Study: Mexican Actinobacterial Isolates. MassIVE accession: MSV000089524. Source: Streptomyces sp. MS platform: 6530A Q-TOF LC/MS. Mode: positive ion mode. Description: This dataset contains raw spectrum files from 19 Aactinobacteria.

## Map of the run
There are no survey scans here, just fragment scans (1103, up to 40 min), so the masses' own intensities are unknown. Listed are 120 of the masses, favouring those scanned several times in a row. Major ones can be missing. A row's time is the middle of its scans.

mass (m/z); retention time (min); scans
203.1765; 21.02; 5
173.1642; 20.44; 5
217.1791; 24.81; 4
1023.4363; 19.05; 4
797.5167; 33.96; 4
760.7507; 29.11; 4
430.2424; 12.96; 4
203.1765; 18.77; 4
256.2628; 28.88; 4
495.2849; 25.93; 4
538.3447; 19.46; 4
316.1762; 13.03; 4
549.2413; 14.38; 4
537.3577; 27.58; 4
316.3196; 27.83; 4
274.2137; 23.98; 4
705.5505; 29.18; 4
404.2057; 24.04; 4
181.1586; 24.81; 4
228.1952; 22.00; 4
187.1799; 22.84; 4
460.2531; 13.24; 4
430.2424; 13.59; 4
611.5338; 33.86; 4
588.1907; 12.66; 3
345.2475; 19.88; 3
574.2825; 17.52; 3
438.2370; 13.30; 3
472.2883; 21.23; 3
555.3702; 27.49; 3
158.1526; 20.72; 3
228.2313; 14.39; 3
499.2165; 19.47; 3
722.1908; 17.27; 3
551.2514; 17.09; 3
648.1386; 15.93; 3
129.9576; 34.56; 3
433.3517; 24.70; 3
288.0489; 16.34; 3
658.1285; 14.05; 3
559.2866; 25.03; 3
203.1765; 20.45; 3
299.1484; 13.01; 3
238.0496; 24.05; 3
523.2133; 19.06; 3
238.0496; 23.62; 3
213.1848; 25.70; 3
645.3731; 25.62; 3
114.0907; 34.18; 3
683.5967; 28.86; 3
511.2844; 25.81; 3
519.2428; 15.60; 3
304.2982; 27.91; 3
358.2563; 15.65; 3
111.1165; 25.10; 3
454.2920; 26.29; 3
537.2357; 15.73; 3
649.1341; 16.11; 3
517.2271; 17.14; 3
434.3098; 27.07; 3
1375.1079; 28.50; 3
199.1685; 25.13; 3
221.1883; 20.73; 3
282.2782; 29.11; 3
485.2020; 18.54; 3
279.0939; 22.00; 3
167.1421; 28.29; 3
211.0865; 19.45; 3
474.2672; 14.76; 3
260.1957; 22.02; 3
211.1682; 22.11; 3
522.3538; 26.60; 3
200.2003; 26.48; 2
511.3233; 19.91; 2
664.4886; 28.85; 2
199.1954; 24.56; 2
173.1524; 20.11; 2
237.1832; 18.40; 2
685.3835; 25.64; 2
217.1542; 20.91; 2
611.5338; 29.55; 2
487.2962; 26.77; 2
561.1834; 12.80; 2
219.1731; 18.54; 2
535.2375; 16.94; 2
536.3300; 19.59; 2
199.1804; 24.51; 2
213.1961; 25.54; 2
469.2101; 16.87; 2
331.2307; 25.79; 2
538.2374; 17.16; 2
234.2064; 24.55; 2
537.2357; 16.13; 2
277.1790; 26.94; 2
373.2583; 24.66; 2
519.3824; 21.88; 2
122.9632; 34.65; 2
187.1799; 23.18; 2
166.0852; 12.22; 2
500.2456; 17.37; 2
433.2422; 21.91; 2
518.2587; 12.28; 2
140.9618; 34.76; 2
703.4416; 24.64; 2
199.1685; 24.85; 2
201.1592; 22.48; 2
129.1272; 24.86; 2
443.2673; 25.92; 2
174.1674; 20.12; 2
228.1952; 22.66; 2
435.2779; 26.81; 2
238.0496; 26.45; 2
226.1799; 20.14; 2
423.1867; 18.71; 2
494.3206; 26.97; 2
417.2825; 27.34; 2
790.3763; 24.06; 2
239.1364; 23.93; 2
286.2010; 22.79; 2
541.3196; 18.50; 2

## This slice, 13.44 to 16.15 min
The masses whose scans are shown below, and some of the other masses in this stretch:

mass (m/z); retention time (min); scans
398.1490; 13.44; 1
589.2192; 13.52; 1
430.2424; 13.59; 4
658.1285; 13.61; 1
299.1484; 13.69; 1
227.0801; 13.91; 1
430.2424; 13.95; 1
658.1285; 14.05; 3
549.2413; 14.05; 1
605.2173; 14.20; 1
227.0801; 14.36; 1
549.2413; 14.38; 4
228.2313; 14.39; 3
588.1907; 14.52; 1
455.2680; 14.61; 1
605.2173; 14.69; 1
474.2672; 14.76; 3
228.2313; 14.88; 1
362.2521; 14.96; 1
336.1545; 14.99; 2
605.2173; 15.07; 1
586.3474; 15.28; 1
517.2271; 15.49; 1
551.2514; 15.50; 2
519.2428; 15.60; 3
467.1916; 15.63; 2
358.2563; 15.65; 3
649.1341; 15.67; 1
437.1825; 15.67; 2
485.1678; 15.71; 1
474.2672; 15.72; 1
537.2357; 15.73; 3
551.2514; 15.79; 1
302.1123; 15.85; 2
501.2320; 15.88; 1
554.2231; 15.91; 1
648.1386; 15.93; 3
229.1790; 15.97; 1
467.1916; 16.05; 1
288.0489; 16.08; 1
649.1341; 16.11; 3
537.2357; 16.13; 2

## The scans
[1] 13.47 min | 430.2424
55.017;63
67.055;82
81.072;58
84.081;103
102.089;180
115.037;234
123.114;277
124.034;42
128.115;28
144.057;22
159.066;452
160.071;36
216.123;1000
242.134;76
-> Likely COC(=O)CCC(=O)OCCN1C(C)(C)CC(OC(=O)CCC(=O)OC)CC1(C)C (C21H35NO8, [M+H]+). Likely class: Carboxylic acids and derivatives.
Annotated peaks: 216.123: C10H18NO4+; 159.066: C7H11O4+; 115.037: C5H7O3+; 84.081: C5H10N+ tetrahydropyridinium (piperidine type); 67.055: C5H7+; 55.017: C3H3O+
Structure candidates for C21H35NO8 [M+H]+, most likely first: COC(=O)CCC(=O)OCCN1C(C)(C)CC(OC(=O)CCC(=O)OC)CC1(C)C, p=0.77; none of these, p=0.23

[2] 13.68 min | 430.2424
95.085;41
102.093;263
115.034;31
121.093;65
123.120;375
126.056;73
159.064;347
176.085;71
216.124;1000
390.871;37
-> Likely COC(=O)CCC(=O)OCCN1C(C)(C)CC(OC(=O)CCC(=O)OC)CC1(C)C (C21H35NO8, [M+H]+).
Annotated peaks: 216.124: C10H18NO4+; 159.064: C7H11O4+; 126.056: C6H8NO2+; 102.093: C5H12NO+; 95.085: C7H11+
Structure candidates for C21H35NO8 [M+H]+, most likely first: COC(=O)CCC(=O)OCCN1C(C)(C)CC(OC(=O)CCC(=O)OC)CC1(C)C, p=0.75; none of these, p=0.25

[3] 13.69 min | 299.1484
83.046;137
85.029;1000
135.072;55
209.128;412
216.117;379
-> Likely formula C15H22O6 ([M+H]+, ion C15H23O6+). This scan alone may not settle the call.
Annotated peaks: 85.029: C4H5O2+
Structure candidates for C15H22O6 [M+H]+, most likely first: Cc1ccc(C2OCC(O)C(C(O)C(O)CO)O2)cc1C, p=0.10; Cc1ccc(C2OC(CO)C(O)C(C(O)CO)O2)cc1C, p=0.08; Cc1ccc(C2OCC(O)C(C(O)C(O)CO)O2)c(C)c1, p=0.04; none of these, p=0.78

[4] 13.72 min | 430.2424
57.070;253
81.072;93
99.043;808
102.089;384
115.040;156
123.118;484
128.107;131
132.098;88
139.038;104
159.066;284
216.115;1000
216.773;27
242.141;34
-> Likely COC(=O)CCC(=O)OCCN1C(C)(C)CC(OC(=O)CCC(=O)OC)CC1(C)C (C21H35NO8, [M+H]+). This scan alone may not settle the call.
Annotated peaks: 159.066: C7H11O4+; 139.038: C7H7O3+; 128.107: C7H14NO+; 123.118: C9H15+; 115.040: C5H7O3+; 102.089: C5H12NO+; 99.043: C5H7O2+; 81.072: C6H9+; 57.070: C4H9+
Structure candidates for C21H35NO8 [M+H]+, most likely first: COC(=O)CCC(=O)OCCN1C(C)(C)CC(OC(=O)CCC(=O)OC)CC1(C)C, p=0.73; none of these, p=0.27

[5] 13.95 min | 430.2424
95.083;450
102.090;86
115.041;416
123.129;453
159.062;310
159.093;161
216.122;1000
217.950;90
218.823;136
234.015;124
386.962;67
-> The ion is C21H36NO8+. This scan alone may not settle the call.

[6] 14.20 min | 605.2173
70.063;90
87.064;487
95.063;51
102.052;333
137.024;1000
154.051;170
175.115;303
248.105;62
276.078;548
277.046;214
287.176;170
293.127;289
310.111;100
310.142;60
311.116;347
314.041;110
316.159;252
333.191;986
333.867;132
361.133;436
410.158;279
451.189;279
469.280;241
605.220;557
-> [M+H]+ of C26H32N6O11; a weak lead is Mirubactin, NC(N)=NCCCC(NC(=O)c1cccc(O)c1O)C(=O)NC(CCCN(C=O)OC(=O)c1cccc(O)c1O)C(=O)O or something close to it.
Annotated peaks: 605.220: C26H33N6O11+ precursor; 154.051: C7H8NO3+; 137.024: C7H5O3+
Structure candidates for C26H32N6O11 [M+H]+, most likely first: Mirubactin, NC(N)=NCCCC(NC(=O)c1cccc(O)c1O)C(=O)NC(CCCN(C=O)OC(=O)c1cccc(O)c1O)C(=O)O, p=0.38; none of these, p=0.62

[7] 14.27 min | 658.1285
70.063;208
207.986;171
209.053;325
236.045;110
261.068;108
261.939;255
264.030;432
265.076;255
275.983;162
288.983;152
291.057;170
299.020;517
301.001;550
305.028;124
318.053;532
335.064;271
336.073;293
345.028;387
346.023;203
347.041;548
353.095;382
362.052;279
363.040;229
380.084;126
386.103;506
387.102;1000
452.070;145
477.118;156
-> Small ions: 70.063 C4H8N+. Tentative formulas, best first: C27H32NO14S2+, score 0.09.

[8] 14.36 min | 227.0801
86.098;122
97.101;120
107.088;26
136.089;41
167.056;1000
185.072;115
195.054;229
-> Tentative composition C13H11N2O2+. Much of the strong signal is not assigned to this ion.

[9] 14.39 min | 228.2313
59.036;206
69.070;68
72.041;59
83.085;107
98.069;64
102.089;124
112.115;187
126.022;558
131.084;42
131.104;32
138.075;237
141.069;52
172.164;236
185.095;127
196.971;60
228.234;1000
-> Tentative composition C14H30NO+. This scan alone may not settle the call. Much of the strong signal is not assigned to this ion.

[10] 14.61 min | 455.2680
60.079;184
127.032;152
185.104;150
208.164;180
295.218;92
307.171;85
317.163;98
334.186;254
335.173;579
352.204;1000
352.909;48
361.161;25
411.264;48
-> Small ions: 60.079 C3H10N+. Tentative formulas, best first: C22H39N4O4S+, score 0.09.

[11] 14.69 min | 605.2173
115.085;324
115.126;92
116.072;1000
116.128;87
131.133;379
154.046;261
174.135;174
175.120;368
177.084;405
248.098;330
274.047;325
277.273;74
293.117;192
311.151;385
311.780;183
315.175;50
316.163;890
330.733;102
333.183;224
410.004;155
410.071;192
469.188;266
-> Small ions: 116.072 C5H10NO2+, 115.085 C5H11N2O+.

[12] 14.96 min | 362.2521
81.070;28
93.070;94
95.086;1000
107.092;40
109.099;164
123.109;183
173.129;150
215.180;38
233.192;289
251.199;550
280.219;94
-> Small ions: 95.086 C7H11+, 93.070 C7H9+.

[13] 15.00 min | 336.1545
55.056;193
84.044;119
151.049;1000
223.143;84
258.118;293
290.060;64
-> Small ions: 55.056 C4H7+. Tentative formulas, best first: C16H22N3O5+, score 0.23.

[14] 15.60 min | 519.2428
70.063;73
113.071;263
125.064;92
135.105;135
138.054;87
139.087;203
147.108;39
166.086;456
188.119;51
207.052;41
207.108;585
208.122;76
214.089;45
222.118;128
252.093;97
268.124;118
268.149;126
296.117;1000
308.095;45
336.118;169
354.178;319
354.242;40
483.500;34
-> Small ions: 113.071 C5H9N2O+, 70.063 C4H8N+.

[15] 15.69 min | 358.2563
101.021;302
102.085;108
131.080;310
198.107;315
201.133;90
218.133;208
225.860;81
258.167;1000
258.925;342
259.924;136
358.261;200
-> The ion is C19H36NO5+. This scan alone may not settle the call.

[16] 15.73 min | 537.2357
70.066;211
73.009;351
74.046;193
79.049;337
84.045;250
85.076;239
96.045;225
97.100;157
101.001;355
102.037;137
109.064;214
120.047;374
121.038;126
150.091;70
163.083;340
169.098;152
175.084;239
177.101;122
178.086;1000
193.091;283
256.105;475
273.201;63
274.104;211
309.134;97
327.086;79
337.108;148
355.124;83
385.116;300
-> Small ions: 97.100 C7H13+, 85.076 C4H9N2+, 84.045 C4H6NO+, 70.066 C4H8N+.

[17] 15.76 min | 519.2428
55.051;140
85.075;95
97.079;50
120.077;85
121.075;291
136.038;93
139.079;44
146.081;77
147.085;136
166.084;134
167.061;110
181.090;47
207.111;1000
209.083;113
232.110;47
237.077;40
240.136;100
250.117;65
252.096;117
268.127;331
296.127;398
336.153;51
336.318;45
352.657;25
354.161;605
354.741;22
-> Small ions: 146.081 C6H12NO3+, 85.075 C4H9N2+.

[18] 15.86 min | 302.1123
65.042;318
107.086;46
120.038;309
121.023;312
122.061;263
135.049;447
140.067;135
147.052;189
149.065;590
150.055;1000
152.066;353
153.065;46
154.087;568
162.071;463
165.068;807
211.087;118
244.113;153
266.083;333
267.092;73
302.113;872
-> Likely Cc1ncc(CO)c(C=NNC(=O)c2ccc(O)cc2)c1O (C15H15N3O4, [M+H]+).
Annotated peaks: 302.113: C15H16N3O4+ precursor; 211.087: C13H11N2O+; 165.068: C13H9+; 154.087: C8H12NO2+; 153.065: C7H9N2O2+; 152.066: C3H10N3O4+; 150.055: C8H8NO2+; 122.061: C7H8NO+; 121.023: C2H5N2O4+; 107.086: C8H11+
Structure candidates for C15H15N3O4 [M+H]+, most likely first: Cc1ncc(CO)c(C=NNC(=O)c2ccc(O)cc2)c1O, p=0.70; none of these, p=0.30

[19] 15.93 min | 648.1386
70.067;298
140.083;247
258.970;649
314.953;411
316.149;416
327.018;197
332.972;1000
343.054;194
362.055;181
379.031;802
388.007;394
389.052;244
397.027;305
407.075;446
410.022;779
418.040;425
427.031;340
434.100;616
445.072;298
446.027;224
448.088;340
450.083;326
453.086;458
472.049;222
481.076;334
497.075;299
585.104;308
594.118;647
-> Tentative formulas, best first: C32H26NO14+, score 0.50; C29H30NO14S+, score 0.44.

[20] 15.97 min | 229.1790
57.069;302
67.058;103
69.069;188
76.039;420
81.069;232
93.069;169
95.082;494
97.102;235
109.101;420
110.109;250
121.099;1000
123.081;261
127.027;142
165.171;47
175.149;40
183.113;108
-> Small ions: 97.102 C7H13+, 69.069 C5H9+, 57.069 C4H9+.

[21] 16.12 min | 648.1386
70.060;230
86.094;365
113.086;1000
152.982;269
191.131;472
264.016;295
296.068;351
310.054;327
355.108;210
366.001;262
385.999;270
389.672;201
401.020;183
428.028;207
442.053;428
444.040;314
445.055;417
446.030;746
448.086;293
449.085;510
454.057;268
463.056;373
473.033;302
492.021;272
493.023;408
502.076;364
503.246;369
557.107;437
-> Precursor loses C6H10O4 to 502.076, C8H13NO5 to 445.055.

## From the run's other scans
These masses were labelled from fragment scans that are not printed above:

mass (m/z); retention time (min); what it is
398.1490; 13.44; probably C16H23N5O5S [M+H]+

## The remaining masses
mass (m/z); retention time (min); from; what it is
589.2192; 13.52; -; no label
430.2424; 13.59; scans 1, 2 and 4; likely COC(=O)CCC(=O)OCCN1C(C)(C)CC(OC(=O)CCC(=O)OC)CC1(C)C, C21H35NO8 [M+H]+, usually a lab contaminant
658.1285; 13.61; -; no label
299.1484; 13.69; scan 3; probably C15H22O6 [M+H]+
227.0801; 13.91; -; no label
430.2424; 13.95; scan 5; probably C21H36NO8+
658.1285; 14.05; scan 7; no label
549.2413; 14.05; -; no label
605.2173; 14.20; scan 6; tentatively Mirubactin or an isomer, C26H32N6O11 [M+H]+
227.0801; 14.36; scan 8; tentatively C13H11N2O2+ (the spectrum may be mixed)
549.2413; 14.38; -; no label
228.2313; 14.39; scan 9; tentatively C14H30NO+ (the spectrum may be mixed)
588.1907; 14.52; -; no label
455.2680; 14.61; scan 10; no label
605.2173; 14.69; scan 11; no label
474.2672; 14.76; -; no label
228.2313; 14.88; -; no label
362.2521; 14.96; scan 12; no label
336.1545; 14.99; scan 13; no label
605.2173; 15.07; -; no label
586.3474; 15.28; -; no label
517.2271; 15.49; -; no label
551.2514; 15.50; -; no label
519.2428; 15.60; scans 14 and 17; no label
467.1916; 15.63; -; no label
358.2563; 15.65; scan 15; probably C19H36NO5+
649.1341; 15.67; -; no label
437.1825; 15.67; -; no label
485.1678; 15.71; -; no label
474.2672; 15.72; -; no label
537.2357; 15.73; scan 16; no label
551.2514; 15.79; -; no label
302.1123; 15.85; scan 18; likely Cc1ncc(CO)c(C=NNC(=O)c2ccc(O)cc2)c1O, C15H15N3O4 [M+H]+
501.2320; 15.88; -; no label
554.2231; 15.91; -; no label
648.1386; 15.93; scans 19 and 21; no label
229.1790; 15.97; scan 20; no label
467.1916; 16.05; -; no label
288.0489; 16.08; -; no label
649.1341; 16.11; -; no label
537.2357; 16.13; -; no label